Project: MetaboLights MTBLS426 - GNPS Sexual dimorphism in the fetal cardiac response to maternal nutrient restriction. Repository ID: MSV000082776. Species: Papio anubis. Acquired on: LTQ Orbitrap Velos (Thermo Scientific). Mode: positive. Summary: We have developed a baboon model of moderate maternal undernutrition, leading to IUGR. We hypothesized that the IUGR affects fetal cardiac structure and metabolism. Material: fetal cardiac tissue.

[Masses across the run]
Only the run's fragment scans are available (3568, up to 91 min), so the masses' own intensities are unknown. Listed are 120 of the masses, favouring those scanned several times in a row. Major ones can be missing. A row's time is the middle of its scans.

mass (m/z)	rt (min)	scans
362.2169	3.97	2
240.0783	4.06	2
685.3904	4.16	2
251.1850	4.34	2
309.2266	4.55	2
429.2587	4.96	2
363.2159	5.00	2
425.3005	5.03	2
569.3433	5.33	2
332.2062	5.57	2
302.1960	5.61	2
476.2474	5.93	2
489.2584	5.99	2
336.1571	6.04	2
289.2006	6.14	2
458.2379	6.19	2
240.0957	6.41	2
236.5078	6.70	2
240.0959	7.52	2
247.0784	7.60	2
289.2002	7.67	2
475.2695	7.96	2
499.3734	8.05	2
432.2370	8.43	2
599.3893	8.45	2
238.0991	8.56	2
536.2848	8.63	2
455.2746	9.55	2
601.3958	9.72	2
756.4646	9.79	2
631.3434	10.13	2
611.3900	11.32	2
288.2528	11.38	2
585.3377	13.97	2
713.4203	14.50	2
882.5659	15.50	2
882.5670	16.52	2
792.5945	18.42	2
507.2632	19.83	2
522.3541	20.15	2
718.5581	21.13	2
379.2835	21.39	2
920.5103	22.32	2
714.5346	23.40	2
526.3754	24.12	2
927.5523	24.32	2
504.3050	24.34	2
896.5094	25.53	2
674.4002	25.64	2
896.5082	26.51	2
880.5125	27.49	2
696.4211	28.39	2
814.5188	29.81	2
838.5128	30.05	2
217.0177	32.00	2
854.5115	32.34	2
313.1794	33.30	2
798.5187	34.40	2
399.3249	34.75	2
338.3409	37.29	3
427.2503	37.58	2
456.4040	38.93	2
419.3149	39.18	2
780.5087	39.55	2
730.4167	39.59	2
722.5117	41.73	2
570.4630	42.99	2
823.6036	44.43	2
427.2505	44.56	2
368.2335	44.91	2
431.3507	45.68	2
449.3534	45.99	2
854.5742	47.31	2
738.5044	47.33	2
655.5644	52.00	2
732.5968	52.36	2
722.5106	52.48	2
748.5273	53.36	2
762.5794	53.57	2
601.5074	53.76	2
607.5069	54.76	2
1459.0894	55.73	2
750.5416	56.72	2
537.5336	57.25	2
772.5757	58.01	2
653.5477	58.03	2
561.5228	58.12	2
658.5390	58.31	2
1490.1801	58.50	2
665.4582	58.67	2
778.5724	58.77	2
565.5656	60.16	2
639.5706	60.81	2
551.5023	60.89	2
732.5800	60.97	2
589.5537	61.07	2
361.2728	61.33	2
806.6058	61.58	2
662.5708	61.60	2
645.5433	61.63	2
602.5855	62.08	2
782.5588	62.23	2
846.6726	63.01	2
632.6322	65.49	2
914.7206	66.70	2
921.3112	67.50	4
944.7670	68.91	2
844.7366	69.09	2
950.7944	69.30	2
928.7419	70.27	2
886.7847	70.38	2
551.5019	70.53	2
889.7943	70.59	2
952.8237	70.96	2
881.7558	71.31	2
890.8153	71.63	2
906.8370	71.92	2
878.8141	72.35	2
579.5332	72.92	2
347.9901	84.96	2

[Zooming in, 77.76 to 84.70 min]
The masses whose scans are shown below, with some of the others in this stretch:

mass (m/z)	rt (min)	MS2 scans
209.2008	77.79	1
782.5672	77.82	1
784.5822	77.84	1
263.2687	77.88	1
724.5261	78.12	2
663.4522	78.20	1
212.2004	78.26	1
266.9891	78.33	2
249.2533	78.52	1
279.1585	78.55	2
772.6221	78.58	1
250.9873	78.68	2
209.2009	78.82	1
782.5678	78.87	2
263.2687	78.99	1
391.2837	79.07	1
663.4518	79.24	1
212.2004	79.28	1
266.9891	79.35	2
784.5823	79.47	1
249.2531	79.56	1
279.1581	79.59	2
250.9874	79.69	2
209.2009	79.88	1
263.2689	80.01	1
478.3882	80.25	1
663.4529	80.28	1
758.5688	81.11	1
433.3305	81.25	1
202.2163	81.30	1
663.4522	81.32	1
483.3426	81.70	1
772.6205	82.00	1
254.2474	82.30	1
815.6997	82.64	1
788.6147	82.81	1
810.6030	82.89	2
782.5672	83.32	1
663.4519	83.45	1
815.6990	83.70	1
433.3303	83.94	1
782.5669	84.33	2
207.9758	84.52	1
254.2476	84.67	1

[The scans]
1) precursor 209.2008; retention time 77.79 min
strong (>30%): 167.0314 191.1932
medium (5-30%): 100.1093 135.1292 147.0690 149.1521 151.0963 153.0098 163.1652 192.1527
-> Composition C13H25N2+; not identified further. A better scan would help confirm this. Some main peaks are unassigned, so the spectrum may be mixed.

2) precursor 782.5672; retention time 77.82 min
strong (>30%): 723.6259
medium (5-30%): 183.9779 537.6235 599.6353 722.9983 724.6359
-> Best ion formula, uncertain: C44H81NO8P+. A better scan would help confirm this. Some main peaks are unassigned, so the spectrum may be mixed.

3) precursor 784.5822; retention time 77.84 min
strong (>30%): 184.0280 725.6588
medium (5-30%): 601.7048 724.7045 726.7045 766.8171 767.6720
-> Best ion formula, uncertain: C44H83NO8P+. Estimated probability 0.74. Class: Glycerophospholipids.
Annotated peaks:
- 184.0280 = C8H9O3P+•

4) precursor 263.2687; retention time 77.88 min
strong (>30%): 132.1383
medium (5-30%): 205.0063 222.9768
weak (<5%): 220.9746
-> Best ion formula, uncertain: C14H35N2O2+. Estimated probability 0.81.
Annotated peaks:
- 132.1383 = C7H18NO+

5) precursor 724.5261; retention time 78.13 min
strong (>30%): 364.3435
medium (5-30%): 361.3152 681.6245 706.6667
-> Composition C41H75NO7P+; not identified further. A better scan would help confirm this. Some main peaks are unassigned, so the spectrum may be mixed.

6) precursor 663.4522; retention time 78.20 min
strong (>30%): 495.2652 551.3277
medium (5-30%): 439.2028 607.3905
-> [M+H]+ of C42H63O4P, probably Tris(2,4-di-tert-butylphenyl)phosphate, CC(C)(C)c1ccc(OP(=O)(Oc2ccc(C(C)(C)C)cc2C(C)(C)C)Oc2ccc(C(C)(C)C)cc2C(C)(C)C)c(C(C)(C)C)c1. Estimated probability 0.80. Class: Organic phosphoric acids and derivatives.
Ranked candidates for C42H63O4P [M+H]+:
- Tris(2,4-di-tert-butylphenyl)phosphate, CC(C)(C)c1ccc(OP(=O)(Oc2ccc(C(C)(C)C)cc2C(C)(C)C)Oc2ccc(C(C)(C)C)cc2C(C)(C)C)c(C(C)(C)C)c1 0.80
- tris(3,5-ditert-butylphenyl) phosphate, CC(C)(C)c1cc(OP(=O)(Oc2cc(C(C)(C)C)cc(C(C)(C)C)c2)Oc2cc(C(C)(C)C)cc(C(C)(C)C)c2)cc(C(C)(C)C)c1 0.04
- something else 0.16
Annotated peaks:
- 439.2028 = C26H32O4P+
- 495.2652 = C30H40O4P+
- 551.3277 = C34H48O4P+
- 607.3905 = C38H56O4P+ (loss of C4H8)

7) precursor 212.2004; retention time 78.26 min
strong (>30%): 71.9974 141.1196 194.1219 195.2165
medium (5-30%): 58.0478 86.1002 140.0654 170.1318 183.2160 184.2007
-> Best ion formula, uncertain: C13H26NO+. Some main peaks are unassigned, so the spectrum may be mixed.

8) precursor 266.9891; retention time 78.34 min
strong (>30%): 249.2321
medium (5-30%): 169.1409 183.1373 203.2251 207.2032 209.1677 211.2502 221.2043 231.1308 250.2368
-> Likely inorganic or metal-containing ion. A better scan would help confirm this. Estimated probability 0.78.

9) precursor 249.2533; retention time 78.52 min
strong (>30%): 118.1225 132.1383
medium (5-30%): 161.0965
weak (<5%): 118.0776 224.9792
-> By mass alone: 132.1383 C7H18NO+, 118.1225 C6H16NO+.

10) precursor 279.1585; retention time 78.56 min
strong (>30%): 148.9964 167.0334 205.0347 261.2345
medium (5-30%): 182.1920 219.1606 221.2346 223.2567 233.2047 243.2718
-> Best ion formula, uncertain: C16H23O4+. Some main peaks are unassigned, so the spectrum may be mixed.

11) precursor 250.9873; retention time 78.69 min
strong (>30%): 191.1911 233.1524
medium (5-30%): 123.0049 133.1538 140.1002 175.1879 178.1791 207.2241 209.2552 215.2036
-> Likely inorganic or metal-containing ion. A better scan would help confirm this. Estimated probability 0.78.

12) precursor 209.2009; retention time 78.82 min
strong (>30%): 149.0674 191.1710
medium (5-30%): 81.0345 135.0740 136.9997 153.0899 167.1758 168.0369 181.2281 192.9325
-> Composition C13H25N2+; not identified further. A better scan would help confirm this. Some main peaks are unassigned, so the spectrum may be mixed.

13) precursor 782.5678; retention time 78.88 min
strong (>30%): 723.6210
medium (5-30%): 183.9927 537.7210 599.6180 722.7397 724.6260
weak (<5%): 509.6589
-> Composition C42H82NNaO8P+; not identified further. A better scan would help confirm this. Some main peaks are unassigned, so the spectrum may be mixed.

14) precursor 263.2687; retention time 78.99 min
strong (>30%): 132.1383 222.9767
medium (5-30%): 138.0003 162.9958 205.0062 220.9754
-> Best ion formula, uncertain: C14H35N2O2+. The call may need more than this one scan. Estimated probability 0.58.
Annotated peaks:
- 132.1383 = C7H18NO+

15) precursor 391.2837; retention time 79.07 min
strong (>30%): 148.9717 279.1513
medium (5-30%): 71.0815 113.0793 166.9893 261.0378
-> Best ion formula, uncertain: C24H39O4+. A better scan would help confirm this. Some main peaks are unassigned, so the spectrum may be mixed.

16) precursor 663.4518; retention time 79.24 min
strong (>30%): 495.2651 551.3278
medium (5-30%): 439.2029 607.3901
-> [M+H]+ of C42H63O4P, probably Tris(2,4-di-tert-butylphenyl)phosphate, CC(C)(C)c1ccc(OP(=O)(Oc2ccc(C(C)(C)C)cc2C(C)(C)C)Oc2ccc(C(C)(C)C)cc2C(C)(C)C)c(C(C)(C)C)c1. Estimated probability 0.80. Class: Organic phosphoric acids and derivatives.
Ranked candidates for C42H63O4P [M+H]+:
- Tris(2,4-di-tert-butylphenyl)phosphate, CC(C)(C)c1ccc(OP(=O)(Oc2ccc(C(C)(C)C)cc2C(C)(C)C)Oc2ccc(C(C)(C)C)cc2C(C)(C)C)c(C(C)(C)C)c1 0.80
- tris(3,5-ditert-butylphenyl) phosphate, CC(C)(C)c1cc(OP(=O)(Oc2cc(C(C)(C)C)cc(C(C)(C)C)c2)Oc2cc(C(C)(C)C)cc(C(C)(C)C)c2)cc(C(C)(C)C)c1 0.04
- something else 0.16
Annotated peaks:
- 439.2029 = C26H32O4P+
- 495.2651 = C30H40O4P+
- 551.3278 = C34H48O4P+
- 607.3901 = C38H56O4P+ (loss of C4H8)

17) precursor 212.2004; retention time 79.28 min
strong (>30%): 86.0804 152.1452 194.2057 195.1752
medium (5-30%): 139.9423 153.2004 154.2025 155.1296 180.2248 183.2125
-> Best ion formula, uncertain: C13H26NO+. Some main peaks are unassigned, so the spectrum may be mixed.

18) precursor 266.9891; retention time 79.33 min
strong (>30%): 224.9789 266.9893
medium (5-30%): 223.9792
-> Likely inorganic or metal-containing ion. Estimated probability 0.80.

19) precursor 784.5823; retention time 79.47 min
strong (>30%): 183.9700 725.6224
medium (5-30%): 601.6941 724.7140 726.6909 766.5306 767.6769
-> Best ion formula, uncertain: C44H83NO8P+. Some main peaks are unassigned, so the spectrum may be mixed.

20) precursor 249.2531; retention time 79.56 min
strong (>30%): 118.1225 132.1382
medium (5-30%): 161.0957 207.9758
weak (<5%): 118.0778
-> By mass alone: 132.1382 C7H18NO+, 118.1225 C6H16NO+.

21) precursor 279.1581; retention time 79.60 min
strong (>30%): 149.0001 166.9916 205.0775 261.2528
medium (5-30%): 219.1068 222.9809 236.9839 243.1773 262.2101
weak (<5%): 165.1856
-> Composition C16H23O4+; not identified further. A better scan would help confirm this. Some main peaks are unassigned, so the spectrum may be mixed.

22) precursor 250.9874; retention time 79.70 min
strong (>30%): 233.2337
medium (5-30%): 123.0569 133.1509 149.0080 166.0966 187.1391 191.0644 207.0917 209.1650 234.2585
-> Likely inorganic or metal-containing ion. A better scan would help confirm this. Estimated probability 0.78.

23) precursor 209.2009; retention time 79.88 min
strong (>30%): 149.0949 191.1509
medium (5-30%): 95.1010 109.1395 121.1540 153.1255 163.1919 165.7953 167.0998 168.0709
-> Composition C13H25N2+; not identified further. A better scan would help confirm this. Some main peaks are unassigned, so the spectrum may be mixed.

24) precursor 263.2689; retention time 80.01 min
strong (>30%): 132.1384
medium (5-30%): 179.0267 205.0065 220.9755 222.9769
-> Best ion formula, uncertain: C14H35N2O2+. Estimated probability 0.81.
Annotated peaks:
- 132.1384 = C7H18NO+

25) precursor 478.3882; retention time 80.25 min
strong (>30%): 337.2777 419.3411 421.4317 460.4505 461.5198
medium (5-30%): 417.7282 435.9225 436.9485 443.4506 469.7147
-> Best ion formula, uncertain: C29H52NO4+. Some main peaks are unassigned, so the spectrum may be mixed.

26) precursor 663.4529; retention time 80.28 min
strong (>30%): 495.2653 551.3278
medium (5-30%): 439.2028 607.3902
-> [M+H]+ of C42H63O4P, probably Tris(2,4-di-tert-butylphenyl)phosphate, CC(C)(C)c1ccc(OP(=O)(Oc2ccc(C(C)(C)C)cc2C(C)(C)C)Oc2ccc(C(C)(C)C)cc2C(C)(C)C)c(C(C)(C)C)c1. Estimated probability 0.80. Class: Organic phosphoric acids and derivatives.
Ranked candidates for C42H63O4P [M+H]+:
- Tris(2,4-di-tert-butylphenyl)phosphate, CC(C)(C)c1ccc(OP(=O)(Oc2ccc(C(C)(C)C)cc2C(C)(C)C)Oc2ccc(C(C)(C)C)cc2C(C)(C)C)c(C(C)(C)C)c1 0.80
- tris(3,5-ditert-butylphenyl) phosphate, CC(C)(C)c1cc(OP(=O)(Oc2cc(C(C)(C)C)cc(C(C)(C)C)c2)Oc2cc(C(C)(C)C)cc(C(C)(C)C)c2)cc(C(C)(C)C)c1 0.04
- something else 0.16
Annotated peaks:
- 439.2028 = C26H32O4P+
- 495.2653 = C30H40O4P+
- 551.3278 = C34H48O4P+
- 607.3902 = C38H56O4P+ (loss of C4H8)

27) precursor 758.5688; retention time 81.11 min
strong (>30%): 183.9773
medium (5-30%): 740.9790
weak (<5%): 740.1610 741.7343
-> Best ion formula, uncertain: C42H81NO8P+. Estimated probability 0.57.

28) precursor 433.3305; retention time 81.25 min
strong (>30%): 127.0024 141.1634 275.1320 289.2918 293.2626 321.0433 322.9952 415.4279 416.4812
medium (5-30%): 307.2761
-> Best ion formula, uncertain: C27H45O4+. Some main peaks are unassigned, so the spectrum may be mixed.

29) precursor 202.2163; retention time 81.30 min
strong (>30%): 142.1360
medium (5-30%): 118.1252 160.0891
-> Best ion formula, uncertain: C12H28NO+. Estimated probability 0.82.

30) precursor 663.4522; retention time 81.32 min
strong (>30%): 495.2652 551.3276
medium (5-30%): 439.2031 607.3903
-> Neutral formula C42H63O4P ([M+H]+); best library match Tris(2,4-di-tert-butylphenyl)phosphate, SMILES CC(C)(C)c1ccc(OP(=O)(Oc2ccc(C(C)(C)C)cc2C(C)(C)C)Oc2ccc(C(C)(C)C)cc2C(C)(C)C)c(C(C)(C)C)c1. Belongs to Organic acids and derivatives / Organic phosphoric acids and derivatives.
Annotated peaks:
- 439.2031 = C26H32O4P+
- 495.2652 = C30H40O4P+
- 551.3276 = C34H48O4P+
- 607.3903 = C38H56O4P+ (loss of C4H8)

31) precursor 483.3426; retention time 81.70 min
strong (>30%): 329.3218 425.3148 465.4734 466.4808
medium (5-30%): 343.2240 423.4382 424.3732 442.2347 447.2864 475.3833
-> Best ion formula, uncertain: C29H48NaO4+. Another ion of the same compound would help confirm this. Some main peaks are unassigned, so the spectrum may be mixed.

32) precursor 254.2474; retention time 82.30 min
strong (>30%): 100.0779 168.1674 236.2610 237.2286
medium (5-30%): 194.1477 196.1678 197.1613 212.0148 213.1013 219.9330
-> Best ion formula, uncertain: C16H32NO+. Some main peaks are unassigned, so the spectrum may be mixed.

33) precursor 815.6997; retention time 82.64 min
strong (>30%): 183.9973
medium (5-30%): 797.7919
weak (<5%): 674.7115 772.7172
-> Best ion formula, uncertain: C47H96N2O6P+. Another ion of the same compound would help confirm this. Some main peaks are unassigned, so the spectrum may be mixed.

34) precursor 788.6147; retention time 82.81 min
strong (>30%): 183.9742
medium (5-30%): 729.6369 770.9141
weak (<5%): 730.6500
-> Best ion formula, uncertain: C44H87NO8P+. Some main peaks are unassigned, so the spectrum may be mixed.

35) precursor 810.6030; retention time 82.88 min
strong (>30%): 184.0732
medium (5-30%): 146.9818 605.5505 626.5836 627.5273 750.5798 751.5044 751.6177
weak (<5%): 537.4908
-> Likely formula C46H84NO8P ([M+H]+, ion C46H85NO8P+). Estimated probability 0.95. Class: Glycerophospholipids.
Annotated peaks:
- 184.0732 = C5H15NO4P+
- 605.5505 = C39H73O4+
- 750.5798 = C44H81NO6P+ (loss of C2H4O2)

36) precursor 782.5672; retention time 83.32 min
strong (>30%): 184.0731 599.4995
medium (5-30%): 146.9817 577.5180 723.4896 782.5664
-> Composition C42H82NNaO8P+; not identified further. Estimated probability 0.97. Class: Glycerophospholipids.
Annotated peaks:
- 146.9817 = C2H5NaO4P+
- 599.4995 = C37H68NaO4+
- 723.4896 = C39H73NaO8P+ (loss of C3H9N)
- 782.5664 = C42H82NNaO8P+ (precursor)

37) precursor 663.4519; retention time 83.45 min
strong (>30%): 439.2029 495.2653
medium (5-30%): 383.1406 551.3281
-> Neutral formula C42H63O4P ([M+H]+); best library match Tris(2,4-di-tert-butylphenyl)phosphate, SMILES c1cc(OP(=O)(Oc2ccc(C(C)(C)C)cc2C(C)(C)C)Oc2ccc(C(C)(C)C)cc2C(C)(C)C)c(C(C)(C)C)cc1C(C)(C)C. Regioisomers cannot be ruled out by MS2. Class: Organic acids and derivatives / Organic phosphoric acids and derivatives.
Annotated peaks:
- 383.1406 = C22H24O4P+
- 439.2029 = C26H32O4P+
- 495.2653 = C30H40O4P+
- 551.3281 = C34H48O4P+

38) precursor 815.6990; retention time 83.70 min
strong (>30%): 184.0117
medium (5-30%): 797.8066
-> Best ion formula, uncertain: C47H96N2O6P+. Another ion of the same compound would help confirm this.

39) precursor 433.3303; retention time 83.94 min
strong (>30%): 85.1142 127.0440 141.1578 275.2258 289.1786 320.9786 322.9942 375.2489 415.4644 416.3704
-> Best ion formula, uncertain: C27H45O4+. Some main peaks are unassigned, so the spectrum may be mixed.

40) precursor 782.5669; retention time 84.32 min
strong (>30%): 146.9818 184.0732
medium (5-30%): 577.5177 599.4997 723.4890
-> Composition C42H82NNaO8P+; not identified further. Estimated probability 0.97. Class: Glycerophospholipids.
Annotated peaks:
- 146.9818 = C2H5NaO4P+
- 599.4997 = C37H68NaO4+

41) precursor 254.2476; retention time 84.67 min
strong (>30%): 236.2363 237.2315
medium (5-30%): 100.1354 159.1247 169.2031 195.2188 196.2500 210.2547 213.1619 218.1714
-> Best ion formula, uncertain: C16H32NO+. Estimated probability 0.78.
Annotated peaks:
- 236.2363 = C16H30N+ (loss of H2O)

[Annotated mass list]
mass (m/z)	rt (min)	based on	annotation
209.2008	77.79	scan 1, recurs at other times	probably C13H25N2+ (the spectrum may be mixed) (perhaps background, or a peak's tail)
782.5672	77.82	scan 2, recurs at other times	tentatively C44H81NO8P+ (the spectrum may be mixed) (perhaps background, or a peak's tail)
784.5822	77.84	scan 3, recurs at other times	tentatively C44H83NO8P+ (perhaps background, or a peak's tail)
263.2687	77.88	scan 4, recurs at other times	tentatively C14H35N2O2+ (perhaps background, or a peak's tail)
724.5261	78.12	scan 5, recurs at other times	probably C41H75NO7P+ (the spectrum may be mixed) (perhaps background, or a peak's tail)
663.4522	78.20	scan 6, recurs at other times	likely Tris(2,4-di-tert-butylphenyl)phosphate, C42H63O4P [M+H]+, usually a lab contaminant (perhaps background, or a peak's tail)
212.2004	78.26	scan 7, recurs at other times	tentatively C13H26NO+ (the spectrum may be mixed) (perhaps background, or a peak's tail)
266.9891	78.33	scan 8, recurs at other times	probably an inorganic or metal-containing ion (perhaps background, or a peak's tail)
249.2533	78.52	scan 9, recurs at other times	no label (perhaps background, or a peak's tail)
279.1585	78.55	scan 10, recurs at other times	tentatively C16H23O4+ (the spectrum may be mixed) (perhaps background, or a peak's tail)
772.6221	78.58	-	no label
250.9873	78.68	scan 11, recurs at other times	probably an inorganic or metal-containing ion (perhaps background, or a peak's tail)
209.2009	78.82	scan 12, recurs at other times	probably C13H25N2+ (the spectrum may be mixed) (perhaps background, or a peak's tail)
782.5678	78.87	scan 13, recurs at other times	probably C42H82NNaO8P+ (the spectrum may be mixed) (perhaps background, or a peak's tail)
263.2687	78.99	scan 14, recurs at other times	tentatively C14H35N2O2+ (perhaps background, or a peak's tail)
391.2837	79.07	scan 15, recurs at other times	tentatively C24H39O4+ (the spectrum may be mixed) (perhaps background, or a peak's tail)
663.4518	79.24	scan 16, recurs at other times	likely Tris(2,4-di-tert-butylphenyl)phosphate, C42H63O4P [M+H]+, usually a lab contaminant (perhaps background, or a peak's tail)
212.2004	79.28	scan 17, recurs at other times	tentatively C13H26NO+ (the spectrum may be mixed) (perhaps background, or a peak's tail)
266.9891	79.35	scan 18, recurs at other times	probably an inorganic or metal-containing ion (perhaps background, or a peak's tail)
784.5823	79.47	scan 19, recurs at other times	tentatively C44H83NO8P+ (the spectrum may be mixed) (perhaps background, or a peak's tail)
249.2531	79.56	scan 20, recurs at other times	no label (perhaps background, or a peak's tail)
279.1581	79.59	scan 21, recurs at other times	probably C16H23O4+ (the spectrum may be mixed) (perhaps background, or a peak's tail)
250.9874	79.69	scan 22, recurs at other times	probably an inorganic or metal-containing ion (perhaps background, or a peak's tail)
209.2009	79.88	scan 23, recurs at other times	probably C13H25N2+ (the spectrum may be mixed) (perhaps background, or a peak's tail)
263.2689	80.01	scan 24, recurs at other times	tentatively C14H35N2O2+ (perhaps background, or a peak's tail)
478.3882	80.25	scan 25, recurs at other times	tentatively C29H52NO4+ (the spectrum may be mixed) (perhaps background, or a peak's tail)
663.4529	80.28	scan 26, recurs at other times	likely Tris(2,4-di-tert-butylphenyl)phosphate, C42H63O4P [M+H]+, usually a lab contaminant (perhaps background, or a peak's tail)
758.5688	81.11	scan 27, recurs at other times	tentatively C42H81NO8P+ (perhaps background, or a peak's tail)
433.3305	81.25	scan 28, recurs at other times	tentatively C27H45O4+ (the spectrum may be mixed) (perhaps background, or a peak's tail)
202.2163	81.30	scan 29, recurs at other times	tentatively C12H28NO+ (perhaps background, or a peak's tail)
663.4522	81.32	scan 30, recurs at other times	putatively Tris(2,4-di-tert-butylphenyl)phosphate, C42H63O4P [M+H]+, usually a lab contaminant (perhaps background, or a peak's tail)
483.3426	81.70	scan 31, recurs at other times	tentatively C29H48NaO4+ (the spectrum may be mixed) (perhaps background, or a peak's tail)
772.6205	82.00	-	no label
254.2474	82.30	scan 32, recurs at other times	tentatively C16H32NO+ (the spectrum may be mixed) (perhaps background, or a peak's tail)
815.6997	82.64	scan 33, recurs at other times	tentatively C47H96N2O6P+ (the spectrum may be mixed) (perhaps background, or a peak's tail)
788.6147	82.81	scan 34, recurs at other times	tentatively C44H87NO8P+ (the spectrum may be mixed) (perhaps background, or a peak's tail)
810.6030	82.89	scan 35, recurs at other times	probably C46H84NO8P [M+H]+ (perhaps background, or a peak's tail)
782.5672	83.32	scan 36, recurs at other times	C42H82NNaO8P+ (perhaps background, or a peak's tail)
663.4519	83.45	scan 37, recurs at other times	putatively Tris(2,4-di-tert-butylphenyl)phosphate, C42H63O4P [M+H]+, usually a lab contaminant (perhaps background, or a peak's tail)
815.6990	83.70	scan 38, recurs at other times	tentatively C47H96N2O6P+ (perhaps background, or a peak's tail)
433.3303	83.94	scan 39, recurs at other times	tentatively C27H45O4+ (the spectrum may be mixed) (perhaps background, or a peak's tail)
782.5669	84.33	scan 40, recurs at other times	C42H82NNaO8P+ (perhaps background, or a peak's tail)
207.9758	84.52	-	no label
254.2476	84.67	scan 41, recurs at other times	tentatively C16H32NO+ (perhaps background, or a peak's tail)